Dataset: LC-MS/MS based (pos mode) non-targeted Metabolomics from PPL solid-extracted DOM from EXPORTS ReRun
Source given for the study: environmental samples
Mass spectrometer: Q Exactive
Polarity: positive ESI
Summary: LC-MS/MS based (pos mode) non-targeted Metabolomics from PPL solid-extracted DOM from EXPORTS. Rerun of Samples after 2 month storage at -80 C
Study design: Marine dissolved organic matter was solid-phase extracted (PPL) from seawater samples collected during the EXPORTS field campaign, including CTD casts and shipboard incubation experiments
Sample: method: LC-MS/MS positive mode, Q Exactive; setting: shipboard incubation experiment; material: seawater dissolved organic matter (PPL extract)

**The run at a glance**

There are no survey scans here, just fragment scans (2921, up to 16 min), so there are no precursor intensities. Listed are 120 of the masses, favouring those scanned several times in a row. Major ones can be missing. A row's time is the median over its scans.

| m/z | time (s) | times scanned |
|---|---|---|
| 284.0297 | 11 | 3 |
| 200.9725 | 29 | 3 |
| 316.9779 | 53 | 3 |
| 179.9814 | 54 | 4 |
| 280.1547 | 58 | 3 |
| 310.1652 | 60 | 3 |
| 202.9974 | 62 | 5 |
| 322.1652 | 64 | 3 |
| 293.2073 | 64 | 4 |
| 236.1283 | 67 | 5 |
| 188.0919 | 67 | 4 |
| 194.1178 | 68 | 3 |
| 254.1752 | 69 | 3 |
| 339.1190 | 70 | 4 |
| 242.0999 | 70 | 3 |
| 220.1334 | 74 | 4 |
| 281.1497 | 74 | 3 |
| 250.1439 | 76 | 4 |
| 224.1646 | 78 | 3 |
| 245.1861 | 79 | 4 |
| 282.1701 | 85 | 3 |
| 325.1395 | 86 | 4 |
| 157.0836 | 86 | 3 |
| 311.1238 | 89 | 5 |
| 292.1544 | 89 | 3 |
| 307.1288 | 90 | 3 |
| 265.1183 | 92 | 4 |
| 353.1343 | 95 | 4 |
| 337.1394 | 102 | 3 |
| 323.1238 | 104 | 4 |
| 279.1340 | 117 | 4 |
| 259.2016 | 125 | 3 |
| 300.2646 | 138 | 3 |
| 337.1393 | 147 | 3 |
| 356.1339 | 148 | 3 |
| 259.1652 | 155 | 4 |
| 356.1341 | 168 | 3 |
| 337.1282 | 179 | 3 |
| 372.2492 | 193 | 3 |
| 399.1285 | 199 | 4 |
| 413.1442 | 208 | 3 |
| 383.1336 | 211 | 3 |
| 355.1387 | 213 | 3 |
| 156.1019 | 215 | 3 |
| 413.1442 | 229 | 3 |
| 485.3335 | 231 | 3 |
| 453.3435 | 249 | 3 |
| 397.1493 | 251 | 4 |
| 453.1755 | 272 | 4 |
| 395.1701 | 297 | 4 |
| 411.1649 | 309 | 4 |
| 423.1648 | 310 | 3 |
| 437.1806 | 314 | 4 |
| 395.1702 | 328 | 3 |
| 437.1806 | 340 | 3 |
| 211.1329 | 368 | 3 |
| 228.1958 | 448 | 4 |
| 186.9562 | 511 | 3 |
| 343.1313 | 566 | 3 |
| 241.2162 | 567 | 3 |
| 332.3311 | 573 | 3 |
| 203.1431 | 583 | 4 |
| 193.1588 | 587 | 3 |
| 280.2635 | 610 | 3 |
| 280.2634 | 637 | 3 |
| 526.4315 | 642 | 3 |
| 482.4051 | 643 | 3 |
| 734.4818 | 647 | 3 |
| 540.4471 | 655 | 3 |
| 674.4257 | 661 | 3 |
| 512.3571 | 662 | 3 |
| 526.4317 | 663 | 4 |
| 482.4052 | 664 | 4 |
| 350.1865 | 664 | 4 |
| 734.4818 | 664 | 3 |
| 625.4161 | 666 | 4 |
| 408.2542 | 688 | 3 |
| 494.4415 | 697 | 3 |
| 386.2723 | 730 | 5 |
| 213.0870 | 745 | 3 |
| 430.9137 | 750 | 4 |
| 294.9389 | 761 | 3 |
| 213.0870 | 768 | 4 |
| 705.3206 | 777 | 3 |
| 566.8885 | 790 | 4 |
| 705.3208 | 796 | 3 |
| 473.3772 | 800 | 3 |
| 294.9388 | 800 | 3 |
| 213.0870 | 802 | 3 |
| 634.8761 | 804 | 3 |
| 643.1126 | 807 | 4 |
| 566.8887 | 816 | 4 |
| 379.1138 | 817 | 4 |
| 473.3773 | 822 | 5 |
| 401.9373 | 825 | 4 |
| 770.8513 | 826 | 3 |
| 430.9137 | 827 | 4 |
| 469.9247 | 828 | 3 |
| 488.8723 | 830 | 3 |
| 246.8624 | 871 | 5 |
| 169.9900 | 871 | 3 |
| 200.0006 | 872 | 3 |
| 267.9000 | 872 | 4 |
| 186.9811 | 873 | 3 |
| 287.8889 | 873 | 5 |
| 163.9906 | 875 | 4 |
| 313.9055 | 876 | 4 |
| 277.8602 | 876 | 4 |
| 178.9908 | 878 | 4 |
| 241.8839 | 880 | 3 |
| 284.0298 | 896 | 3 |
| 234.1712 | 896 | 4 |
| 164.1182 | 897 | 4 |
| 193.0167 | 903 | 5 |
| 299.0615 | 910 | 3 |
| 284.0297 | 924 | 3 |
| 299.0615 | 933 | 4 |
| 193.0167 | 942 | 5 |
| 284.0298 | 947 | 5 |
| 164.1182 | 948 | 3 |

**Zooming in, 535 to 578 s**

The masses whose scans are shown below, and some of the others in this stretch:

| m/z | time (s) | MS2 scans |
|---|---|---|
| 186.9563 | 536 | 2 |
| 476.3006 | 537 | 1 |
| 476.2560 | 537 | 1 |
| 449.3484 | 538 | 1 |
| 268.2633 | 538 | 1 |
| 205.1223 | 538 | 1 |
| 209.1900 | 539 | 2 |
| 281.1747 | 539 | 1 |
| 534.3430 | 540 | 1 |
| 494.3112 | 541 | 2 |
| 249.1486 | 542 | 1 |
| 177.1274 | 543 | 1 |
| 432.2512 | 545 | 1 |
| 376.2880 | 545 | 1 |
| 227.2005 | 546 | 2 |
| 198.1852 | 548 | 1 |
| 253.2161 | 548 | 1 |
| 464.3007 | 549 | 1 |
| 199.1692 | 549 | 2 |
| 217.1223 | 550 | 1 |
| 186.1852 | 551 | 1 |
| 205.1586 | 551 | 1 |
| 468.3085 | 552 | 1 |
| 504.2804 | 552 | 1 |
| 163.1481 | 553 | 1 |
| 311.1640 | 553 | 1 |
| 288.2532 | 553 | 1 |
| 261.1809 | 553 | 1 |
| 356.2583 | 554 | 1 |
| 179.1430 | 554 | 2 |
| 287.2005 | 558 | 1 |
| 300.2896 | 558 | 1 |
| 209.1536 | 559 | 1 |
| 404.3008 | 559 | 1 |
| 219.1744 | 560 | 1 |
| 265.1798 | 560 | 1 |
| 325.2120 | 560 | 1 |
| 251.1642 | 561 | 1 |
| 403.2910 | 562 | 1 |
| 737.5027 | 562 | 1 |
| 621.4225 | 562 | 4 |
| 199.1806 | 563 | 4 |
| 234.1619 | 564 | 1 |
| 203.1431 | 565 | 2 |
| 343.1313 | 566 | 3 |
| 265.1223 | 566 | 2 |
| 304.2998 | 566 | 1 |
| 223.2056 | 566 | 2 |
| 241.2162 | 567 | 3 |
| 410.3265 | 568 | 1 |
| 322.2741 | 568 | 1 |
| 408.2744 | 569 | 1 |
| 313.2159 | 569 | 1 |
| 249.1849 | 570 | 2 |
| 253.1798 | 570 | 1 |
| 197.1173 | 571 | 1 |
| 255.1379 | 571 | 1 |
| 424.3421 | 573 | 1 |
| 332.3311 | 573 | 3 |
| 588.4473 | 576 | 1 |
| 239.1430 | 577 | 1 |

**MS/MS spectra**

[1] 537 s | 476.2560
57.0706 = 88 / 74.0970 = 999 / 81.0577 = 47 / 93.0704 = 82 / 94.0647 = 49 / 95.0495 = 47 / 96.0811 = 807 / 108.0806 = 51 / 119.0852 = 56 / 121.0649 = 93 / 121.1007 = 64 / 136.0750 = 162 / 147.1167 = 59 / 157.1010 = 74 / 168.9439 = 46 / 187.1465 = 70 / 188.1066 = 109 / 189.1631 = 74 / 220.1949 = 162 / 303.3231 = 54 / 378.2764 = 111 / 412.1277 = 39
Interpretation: Fragments with one fitting formula: 121.0649 C8H9O+, 108.0806 C7H10N+, 96.0811 C6H10N+, 93.0704 C7H9+, 74.0970 C4H12N+.

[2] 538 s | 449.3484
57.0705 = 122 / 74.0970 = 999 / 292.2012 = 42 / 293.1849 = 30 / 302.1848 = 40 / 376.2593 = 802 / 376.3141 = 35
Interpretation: Fragments with one fitting formula: 74.0970 C4H12N+, 57.0705 C4H9+.

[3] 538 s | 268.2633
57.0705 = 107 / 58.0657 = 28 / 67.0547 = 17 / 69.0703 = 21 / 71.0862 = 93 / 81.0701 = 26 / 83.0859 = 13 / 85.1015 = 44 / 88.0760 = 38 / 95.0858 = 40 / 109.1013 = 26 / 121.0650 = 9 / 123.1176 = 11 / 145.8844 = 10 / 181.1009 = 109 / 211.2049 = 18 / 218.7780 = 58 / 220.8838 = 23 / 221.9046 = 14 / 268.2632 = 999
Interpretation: Ion formula C17H34NO+; adduct and structure open. Estimated probability 1.00.
Annotated peaks: 268.2632 = precursor; 123.1176 = C9H15+; 109.1013 = C8H13+; 95.0858 = C7H11+; 88.0760 = C4H10NO+; 85.1015 = C6H13+; 83.0859 = C6H11+; 81.0701 = C6H9+; 71.0862 = C5H11+; 69.0703 = C5H9+; 67.0547 = C5H7+; 58.0657 = C3H8N+; 57.0705 = C4H9+
Possible structures for C17H35NO2 [M+H-H2O]+ (probability): N-(2-hydroxypropyl)tetradecanamide, CCCCCCCCCCCCCC(=O)NCC(C)O, p=0.16; something else, p=0.84

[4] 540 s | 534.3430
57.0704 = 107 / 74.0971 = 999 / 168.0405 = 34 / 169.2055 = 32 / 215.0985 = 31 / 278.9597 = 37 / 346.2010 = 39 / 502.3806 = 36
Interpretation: Tentative composition C30H48NO7+. Estimated probability 0.58.
Annotated peaks: 74.0971 = C4H12N+; 57.0704 = C4H9+

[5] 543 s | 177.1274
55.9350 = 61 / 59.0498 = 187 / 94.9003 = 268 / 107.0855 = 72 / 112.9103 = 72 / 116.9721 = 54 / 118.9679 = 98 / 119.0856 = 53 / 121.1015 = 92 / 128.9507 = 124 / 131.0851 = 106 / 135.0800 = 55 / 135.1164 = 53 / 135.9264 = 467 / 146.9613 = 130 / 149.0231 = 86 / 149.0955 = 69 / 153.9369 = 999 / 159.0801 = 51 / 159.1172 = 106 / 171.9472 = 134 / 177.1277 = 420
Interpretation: C12H17O+; most likely C12H16O as [M+H]+. No structure assigned. Much of the strong signal is not assigned to this ion.

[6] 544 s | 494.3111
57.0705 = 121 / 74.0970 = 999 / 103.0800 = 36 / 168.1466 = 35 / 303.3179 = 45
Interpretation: Tentative composition C27H44NO7+. Another ion of the same compound would help confirm this. Estimated probability 0.76.
Annotated peaks: 74.0970 = C4H12N+; 57.0705 = C4H9+

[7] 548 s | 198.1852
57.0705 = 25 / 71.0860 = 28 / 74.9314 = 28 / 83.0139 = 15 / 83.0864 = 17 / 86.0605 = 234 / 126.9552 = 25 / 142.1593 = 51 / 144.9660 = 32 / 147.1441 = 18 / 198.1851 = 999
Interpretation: C12H24NO+; most likely C12H23NO as [M+H]+. No structure assigned. Estimated probability 0.84.
Annotated peaks: 198.1851 = precursor; 142.1593 = C9H20N+ (loss of C3H4O); 86.0605 = C4H8NO+; 83.0864 = C6H11+; 71.0860 = C5H11+; 57.0705 = C4H9+
Possible structures (probability): N-Octyl-2-pyrrolidone, CCCCCCCCN1CCCC1=O as [M+H]+, p=0.08; 4-(octylamino)butanoic acid, CCCCCCCCNCCCC(=O)O as [M+H-H2O]+, p=0.06; something else, p=0.86

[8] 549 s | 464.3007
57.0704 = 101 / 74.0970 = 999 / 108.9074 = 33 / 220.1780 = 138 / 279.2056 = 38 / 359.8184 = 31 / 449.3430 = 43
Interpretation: Ion formula C26H42NO6+; adduct and structure open. This scan alone may not settle the call. Estimated probability 0.93.
Annotated peaks: 57.0704 = C4H9+

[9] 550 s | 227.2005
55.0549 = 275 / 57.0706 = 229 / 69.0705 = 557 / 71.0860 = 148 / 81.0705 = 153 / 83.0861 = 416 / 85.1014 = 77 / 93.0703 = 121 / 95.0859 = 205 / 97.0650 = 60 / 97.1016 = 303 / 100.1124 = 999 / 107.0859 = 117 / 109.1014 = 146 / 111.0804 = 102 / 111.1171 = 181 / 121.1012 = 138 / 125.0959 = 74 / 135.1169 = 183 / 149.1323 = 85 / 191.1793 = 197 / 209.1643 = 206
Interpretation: Ion formula C14H27O2+; adduct and structure open. Estimated probability 1.00.
Annotated peaks: 191.1793 = C14H23+ (loss of 2 H2O); 149.1323 = C11H17+; 125.0959 = C8H13O+; 121.1012 = C9H13+; 111.1171 = C8H15+; 111.0804 = C7H11O+; 109.1014 = C8H13+; 107.0859 = C8H11+; 97.1016 = C7H13+; 97.0650 = C6H9O+; 95.0859 = C7H11+; 93.0703 = C7H9+; 85.1014 = C6H13+; 83.0861 = C6H11+; 81.0705 = C6H9+; 71.0860 = C5H11+; 69.0705 = C5H9+; 57.0706 = C4H9+; 55.0549 = C4H7+

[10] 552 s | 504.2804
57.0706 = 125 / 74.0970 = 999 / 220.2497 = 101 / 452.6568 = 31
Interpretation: Fragments with one fitting formula: 74.0970 C4H12N+. Ranked ion formulas (unconfirmed): C24H42NO10+ 0.34.

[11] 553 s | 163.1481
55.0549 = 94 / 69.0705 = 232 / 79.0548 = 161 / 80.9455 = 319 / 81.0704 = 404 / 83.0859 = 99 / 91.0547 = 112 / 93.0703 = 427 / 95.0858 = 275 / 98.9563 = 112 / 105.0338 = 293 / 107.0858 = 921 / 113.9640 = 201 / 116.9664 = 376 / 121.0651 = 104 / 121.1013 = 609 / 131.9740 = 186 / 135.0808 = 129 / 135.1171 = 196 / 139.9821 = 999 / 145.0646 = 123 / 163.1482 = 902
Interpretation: Ion formula C12H19+; adduct and structure open. Estimated probability 0.96.
Annotated peaks: 163.1482 = precursor; 135.1171 = C10H15+ (loss of C2H4); 121.1013 = C9H13+ (loss of C3H6); 107.0858 = C8H11+ (loss of C4H8); 95.0858 = C7H11+ (loss of C5H8); 93.0703 = C7H9+ (loss of C5H10); 91.0547 = C7H7+ (loss of C5H12); 83.0859 = C6H11+ (loss of C6H8); 81.0704 = C6H9+ (loss of C6H10); 79.0548 = C6H7+ (loss of C6H12); 69.0705 = C5H9+ (loss of C7H10); 55.0549 = C4H7+

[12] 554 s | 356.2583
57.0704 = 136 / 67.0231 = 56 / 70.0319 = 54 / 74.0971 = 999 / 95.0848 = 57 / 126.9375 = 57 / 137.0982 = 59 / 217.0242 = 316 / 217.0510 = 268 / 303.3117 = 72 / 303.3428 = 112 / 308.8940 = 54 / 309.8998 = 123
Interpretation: Ion formula C23H34NO2+; adduct and structure open. This scan alone may not settle the call. Estimated probability 0.91.
Annotated peaks: 74.0971 = C4H12N+; 57.0704 = C4H9+

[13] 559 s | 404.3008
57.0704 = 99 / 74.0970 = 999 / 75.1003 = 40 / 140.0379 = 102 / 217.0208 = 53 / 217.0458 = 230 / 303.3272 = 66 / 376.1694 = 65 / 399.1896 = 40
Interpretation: Tentative composition C21H42NO6+. Estimated probability 0.54.
Annotated peaks: 74.0970 = C4H12N+; 57.0704 = C4H9+

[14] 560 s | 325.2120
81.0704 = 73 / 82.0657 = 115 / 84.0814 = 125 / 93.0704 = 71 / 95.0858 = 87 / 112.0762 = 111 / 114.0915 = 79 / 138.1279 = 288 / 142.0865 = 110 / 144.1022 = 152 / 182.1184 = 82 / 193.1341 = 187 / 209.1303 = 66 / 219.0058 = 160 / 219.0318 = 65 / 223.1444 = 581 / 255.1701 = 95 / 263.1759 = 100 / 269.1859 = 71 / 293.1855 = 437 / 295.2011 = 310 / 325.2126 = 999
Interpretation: Tentative composition C17H29N2O4+. Estimated probability 0.59.
Annotated peaks: 325.2126 = precursor; 269.1859 = C14H25N2O3+ (loss of C3H4O); 263.1759 = C15H23N2O2+ (loss of C2H6O2); 255.1701 = C13H23N2O3+ (loss of C4H6O); 223.1444 = C12H19N2O2+; 193.1341 = C11H17N2O+; 182.1184 = C10H16NO2+; 144.1022 = C7H14NO2+; 142.0865 = C7H12NO2+; 138.1279 = C9H16N+; 114.0915 = C6H12NO+; 112.0762 = C6H10NO+; 95.0858 = C7H11+; 93.0704 = C7H9+; 84.0814 = C5H10N+; 82.0657 = C5H8N+; 81.0704 = C6H9+

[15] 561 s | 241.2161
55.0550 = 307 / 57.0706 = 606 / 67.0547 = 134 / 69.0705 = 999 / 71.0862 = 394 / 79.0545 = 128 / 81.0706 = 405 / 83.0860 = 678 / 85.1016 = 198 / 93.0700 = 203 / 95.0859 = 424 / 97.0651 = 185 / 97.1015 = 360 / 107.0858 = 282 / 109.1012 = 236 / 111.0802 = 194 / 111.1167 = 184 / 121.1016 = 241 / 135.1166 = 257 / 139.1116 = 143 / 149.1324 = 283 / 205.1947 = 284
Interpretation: Ion formula C15H29O2+; adduct and structure open. Estimated probability 1.00.
Annotated peaks: 205.1947 = C15H25+ (loss of 2 H2O); 139.1116 = C9H15O+; 121.1016 = C9H13+; 111.1167 = C8H15+; 111.0802 = C7H11O+; 109.1012 = C8H13+; 107.0858 = C8H11+; 97.1015 = C7H13+; 97.0651 = C6H9O+; 95.0859 = C7H11+; 93.0700 = C7H9+; 85.1016 = C6H13+; 83.0860 = C6H11+; 81.0706 = C6H9+; 79.0545 = C6H7+; 71.0862 = C5H11+; 69.0705 = C5H9+; 67.0547 = C5H7+; 57.0706 = C4H9+; 55.0550 = C4H7+

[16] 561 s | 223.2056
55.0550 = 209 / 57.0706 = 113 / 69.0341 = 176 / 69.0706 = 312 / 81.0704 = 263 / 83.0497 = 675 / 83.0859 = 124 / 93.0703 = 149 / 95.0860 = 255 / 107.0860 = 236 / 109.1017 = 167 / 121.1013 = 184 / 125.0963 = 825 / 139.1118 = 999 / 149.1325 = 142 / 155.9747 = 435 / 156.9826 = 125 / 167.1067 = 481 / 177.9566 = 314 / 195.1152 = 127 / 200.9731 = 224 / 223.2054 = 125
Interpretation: Ion formula C15H27O+; adduct and structure open. Estimated probability 1.00.
Annotated peaks: 223.2054 = precursor; 149.1325 = C11H17+ (loss of C4H10O); 139.1118 = C9H15O+ (loss of C6H12); 125.0963 = C8H13O+ (loss of C7H14); 121.1013 = C9H13+; 109.1017 = C8H13+; 107.0860 = C8H11+; 95.0860 = C7H11+; 93.0703 = C7H9+; 83.0859 = C6H11+; 83.0497 = C5H7O+; 81.0704 = C6H9+; 69.0706 = C5H9+; 69.0341 = C4H5O+; 57.0706 = C4H9+; 55.0550 = C4H7+

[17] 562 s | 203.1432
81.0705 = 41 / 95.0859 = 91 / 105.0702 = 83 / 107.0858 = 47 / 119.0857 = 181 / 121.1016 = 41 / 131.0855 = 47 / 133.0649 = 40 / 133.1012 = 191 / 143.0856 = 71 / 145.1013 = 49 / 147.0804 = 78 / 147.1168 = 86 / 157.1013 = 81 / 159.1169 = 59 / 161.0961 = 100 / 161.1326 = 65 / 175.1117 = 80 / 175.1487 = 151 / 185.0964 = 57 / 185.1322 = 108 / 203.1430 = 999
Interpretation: Ion formula C14H19O+; adduct and structure open. Estimated probability 1.00.
Annotated peaks: 203.1430 = precursor; 185.1322 = C14H17+ (loss of H2O); 175.1487 = C13H19+ (loss of CO); 175.1117 = C12H15O+ (loss of C2H4); 161.1326 = C12H17+ (loss of C2H2O); 161.0961 = C11H13O+ (loss of C3H6); 159.1169 = C12H15+ (loss of C2H4O); 157.1013 = C12H13+ (loss of C2H6O); 147.1168 = C11H15+ (loss of C3H4O); 147.0804 = C10H11O+ (loss of C4H8); 145.1013 = C11H13+ (loss of C3H6O); 143.0856 = C11H11+ (loss of C3H8O); 133.1012 = C10H13+ (loss of C4H6O); 133.0649 = C9H9O+ (loss of C5H10); 131.0855 = C10H11+ (loss of C4H8O); 121.1016 = C9H13+ (loss of C5H6O); 119.0857 = C9H11+ (loss of C5H8O); 107.0858 = C8H11+ (loss of C6H8O); 105.0702 = C8H9+ (loss of C6H10O); 95.0859 = C7H11+; 81.0705 = C6H9+

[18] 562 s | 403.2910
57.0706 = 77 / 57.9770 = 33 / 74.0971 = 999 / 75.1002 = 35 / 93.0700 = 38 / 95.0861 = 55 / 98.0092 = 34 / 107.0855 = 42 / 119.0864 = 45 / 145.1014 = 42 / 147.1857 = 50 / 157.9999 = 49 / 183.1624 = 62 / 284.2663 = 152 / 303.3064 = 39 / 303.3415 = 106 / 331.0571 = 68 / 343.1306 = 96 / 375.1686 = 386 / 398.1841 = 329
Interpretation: Fragments with one fitting formula: 95.0861 C7H11+, 74.0971 C4H12N+.

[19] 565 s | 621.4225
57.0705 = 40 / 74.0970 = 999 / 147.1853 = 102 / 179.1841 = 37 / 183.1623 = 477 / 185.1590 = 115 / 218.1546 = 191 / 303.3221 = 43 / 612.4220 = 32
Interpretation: Fragments with one fitting formula: 74.0970 C4H12N+. Ranked ion formulas (unconfirmed): C33H57N4O7+ 0.10.

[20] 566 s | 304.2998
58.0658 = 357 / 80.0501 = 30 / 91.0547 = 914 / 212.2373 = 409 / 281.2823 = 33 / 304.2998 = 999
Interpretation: [M]+ of C21H38N: Benzododecinium, CCCCCCCCCCCC[N+](C)(C)Cc1ccccc1, or an isomer much like it. Estimated probability 0.97.
Annotated peaks: 304.2998 = precursor; 212.2373 = C14H30N+ (loss of C7H8); 91.0547 = C7H7+; 58.0658 = C3H8N+

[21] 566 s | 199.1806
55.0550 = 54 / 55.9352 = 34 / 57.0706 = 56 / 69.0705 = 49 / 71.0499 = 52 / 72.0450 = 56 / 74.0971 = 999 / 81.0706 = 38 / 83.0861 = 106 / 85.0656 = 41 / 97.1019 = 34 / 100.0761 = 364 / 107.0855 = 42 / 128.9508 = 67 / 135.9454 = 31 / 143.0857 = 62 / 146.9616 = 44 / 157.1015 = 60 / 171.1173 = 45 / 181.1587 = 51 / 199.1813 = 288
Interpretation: C11H23N2O+; most likely C11H22N2O as [M+H]+. No structure assigned. Estimated probability 0.94. Class: Organic carbonic acids and derivatives.
Annotated peaks: 199.1813 = precursor; 107.0855 = C8H11+; 100.0761 = C5H10NO+ (loss of C6H13N); 85.0656 = C5H9O+; 83.0861 = C6H11+; 74.0971 = C4H12N+; 72.0450 = C3H6NO+; 71.0499 = C4H7O+; 69.0705 = C5H9+; 57.0706 = C4H9+; 55.0550 = C4H7+
Possible structures for C11H22N2O [M+H]+ (probability): 3-cyclohexyl-1,1-diethylurea, CCN(CC)C(=O)NC1CCCCC1, p=0.45; something else, p=0.55

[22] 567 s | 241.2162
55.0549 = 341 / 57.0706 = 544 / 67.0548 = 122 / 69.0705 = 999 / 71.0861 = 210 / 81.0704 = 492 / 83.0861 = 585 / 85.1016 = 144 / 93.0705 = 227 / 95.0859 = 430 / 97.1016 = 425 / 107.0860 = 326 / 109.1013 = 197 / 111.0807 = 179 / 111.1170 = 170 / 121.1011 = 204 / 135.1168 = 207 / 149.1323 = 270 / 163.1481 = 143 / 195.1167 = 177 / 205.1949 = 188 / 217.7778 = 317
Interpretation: Ion formula C15H29O2+; adduct and structure open. Estimated probability 1.00.
Annotated peaks: 205.1949 = C15H25+ (loss of 2 H2O); 163.1481 = C12H19+; 121.1011 = C9H13+; 111.1170 = C8H15+; 111.0807 = C7H11O+; 109.1013 = C8H13+; 107.0860 = C8H11+; 97.1016 = C7H13+; 95.0859 = C7H11+; 93.0705 = C7H9+; 85.1016 = C6H13+; 83.0861 = C6H11+; 81.0704 = C6H9+; 71.0861 = C5H11+; 69.0705 = C5H9+; 67.0548 = C5H7+; 57.0706 = C4H9+; 55.0549 = C4H7+

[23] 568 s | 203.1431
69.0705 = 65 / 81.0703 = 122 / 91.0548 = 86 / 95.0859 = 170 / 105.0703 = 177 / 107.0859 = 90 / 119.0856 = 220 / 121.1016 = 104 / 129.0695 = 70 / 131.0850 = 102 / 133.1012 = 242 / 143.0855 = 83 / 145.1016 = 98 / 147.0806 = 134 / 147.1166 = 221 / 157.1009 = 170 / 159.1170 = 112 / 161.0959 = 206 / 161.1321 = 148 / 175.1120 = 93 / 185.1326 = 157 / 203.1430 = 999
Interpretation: Ion formula C14H19O+; adduct and structure open. Estimated probability 1.00.
Annotated peaks: 203.1430 = precursor; 185.1326 = C14H17+ (loss of H2O); 175.1120 = C12H15O+ (loss of C2H4); 161.1321 = C12H17+ (loss of C2H2O); 161.0959 = C11H13O+ (loss of C3H6); 159.1170 = C12H15+ (loss of C2H4O); 157.1009 = C12H13+ (loss of C2H6O); 147.1166 = C11H15+ (loss of C3H4O); 147.0806 = C10H11O+ (loss of C4H8); 145.1016 = C11H13+ (loss of C3H6O); 143.0855 = C11H11+ (loss of C3H8O); 133.1012 = C10H13+ (loss of C4H6O); 131.0850 = C10H11+ (loss of C4H8O); 129.0695 = C10H9+ (loss of C4H10O); 121.1016 = C9H13+ (loss of C5H6O); 119.0856 = C9H11+ (loss of C5H8O); 107.0859 = C8H11+ (loss of C6H8O); 105.0703 = C8H9+ (loss of C6H10O); 95.0859 = C7H11+; 91.0548 = C7H7+; 81.0703 = C6H9+; 69.0705 = C5H9+

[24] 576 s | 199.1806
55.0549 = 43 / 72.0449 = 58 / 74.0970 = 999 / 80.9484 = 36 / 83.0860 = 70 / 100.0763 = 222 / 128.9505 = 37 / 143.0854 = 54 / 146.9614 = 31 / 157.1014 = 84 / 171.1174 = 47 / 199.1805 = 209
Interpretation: C11H23N2O+; most likely C11H22N2O as [M+H]+. No structure assigned. Estimated probability 0.93.
Annotated peaks: 199.1805 = precursor; 100.0763 = C5H10NO+ (loss of C6H13N); 83.0860 = C6H11+; 74.0970 = C4H12N+; 72.0449 = C3H6NO+; 55.0549 = C4H7+
Possible structures for C11H22N2O [M+H]+ (probability): 3-cyclohexyl-1,1-diethylurea, CCN(CC)C(=O)NC1CCCCC1, p=0.20; something else, p=0.80

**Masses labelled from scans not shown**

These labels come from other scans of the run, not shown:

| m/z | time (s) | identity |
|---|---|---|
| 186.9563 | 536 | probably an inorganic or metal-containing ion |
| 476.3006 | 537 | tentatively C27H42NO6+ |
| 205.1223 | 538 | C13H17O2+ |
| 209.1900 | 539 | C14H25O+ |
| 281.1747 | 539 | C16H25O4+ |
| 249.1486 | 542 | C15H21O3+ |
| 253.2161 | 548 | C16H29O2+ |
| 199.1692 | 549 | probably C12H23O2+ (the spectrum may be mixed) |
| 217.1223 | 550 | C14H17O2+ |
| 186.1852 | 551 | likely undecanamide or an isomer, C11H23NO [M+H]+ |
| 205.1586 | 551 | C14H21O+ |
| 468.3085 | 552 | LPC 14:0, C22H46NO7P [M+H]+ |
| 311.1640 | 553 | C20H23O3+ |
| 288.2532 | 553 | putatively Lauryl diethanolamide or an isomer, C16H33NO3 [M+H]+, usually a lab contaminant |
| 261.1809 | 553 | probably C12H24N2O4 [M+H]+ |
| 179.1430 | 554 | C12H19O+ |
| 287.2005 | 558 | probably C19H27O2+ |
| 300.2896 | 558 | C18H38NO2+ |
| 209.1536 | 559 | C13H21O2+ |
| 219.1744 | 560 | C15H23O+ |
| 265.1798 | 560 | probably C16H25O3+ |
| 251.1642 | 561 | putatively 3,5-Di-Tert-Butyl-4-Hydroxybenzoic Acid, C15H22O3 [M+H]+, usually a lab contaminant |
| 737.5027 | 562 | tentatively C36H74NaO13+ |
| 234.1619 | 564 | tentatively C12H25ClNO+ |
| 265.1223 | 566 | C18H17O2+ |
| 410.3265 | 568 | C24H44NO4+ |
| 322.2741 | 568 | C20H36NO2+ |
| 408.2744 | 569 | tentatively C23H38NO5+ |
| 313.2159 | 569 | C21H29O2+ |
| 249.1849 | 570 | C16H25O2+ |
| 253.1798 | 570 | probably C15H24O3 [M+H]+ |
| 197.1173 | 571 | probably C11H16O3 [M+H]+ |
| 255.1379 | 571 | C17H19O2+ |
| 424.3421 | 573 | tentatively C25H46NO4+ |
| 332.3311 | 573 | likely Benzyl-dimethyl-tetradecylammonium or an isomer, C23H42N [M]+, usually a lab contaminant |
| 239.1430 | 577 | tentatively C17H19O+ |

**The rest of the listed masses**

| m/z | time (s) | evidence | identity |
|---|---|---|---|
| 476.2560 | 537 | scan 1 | unknown |
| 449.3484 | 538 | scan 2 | unknown |
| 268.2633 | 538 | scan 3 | C17H34NO+ |
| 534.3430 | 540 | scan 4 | tentatively C30H48NO7+ |
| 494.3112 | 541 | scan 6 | tentatively C27H44NO7+ |
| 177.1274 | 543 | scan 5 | probably C12H16O [M+H]+ (the spectrum may be mixed) |
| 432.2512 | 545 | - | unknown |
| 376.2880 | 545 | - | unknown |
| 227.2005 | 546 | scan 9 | C14H27O2+ |
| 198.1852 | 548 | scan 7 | probably C12H23NO [M+H]+ |
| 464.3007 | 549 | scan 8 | probably C26H42NO6+ |
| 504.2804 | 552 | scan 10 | unknown |
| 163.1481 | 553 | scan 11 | C12H19+ |
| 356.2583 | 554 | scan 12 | probably C23H34NO2+ |
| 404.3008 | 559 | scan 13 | tentatively C21H42NO6+ |
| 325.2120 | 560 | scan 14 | tentatively C17H29N2O4+ |
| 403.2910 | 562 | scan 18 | unknown |
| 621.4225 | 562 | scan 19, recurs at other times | unknown (perhaps background, or a peak's tail) |
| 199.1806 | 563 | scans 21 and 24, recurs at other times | probably C11H22N2O [M+H]+ (perhaps background, or a peak's tail) |
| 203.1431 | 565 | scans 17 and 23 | C14H19O+ |
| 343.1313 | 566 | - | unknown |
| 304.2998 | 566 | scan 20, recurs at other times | Benzododecinium or an isomer, C21H38N [M]+, usually a lab contaminant (perhaps background, or a peak's tail) |
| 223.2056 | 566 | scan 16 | C15H27O+ |
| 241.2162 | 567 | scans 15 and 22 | C15H29O2+ |
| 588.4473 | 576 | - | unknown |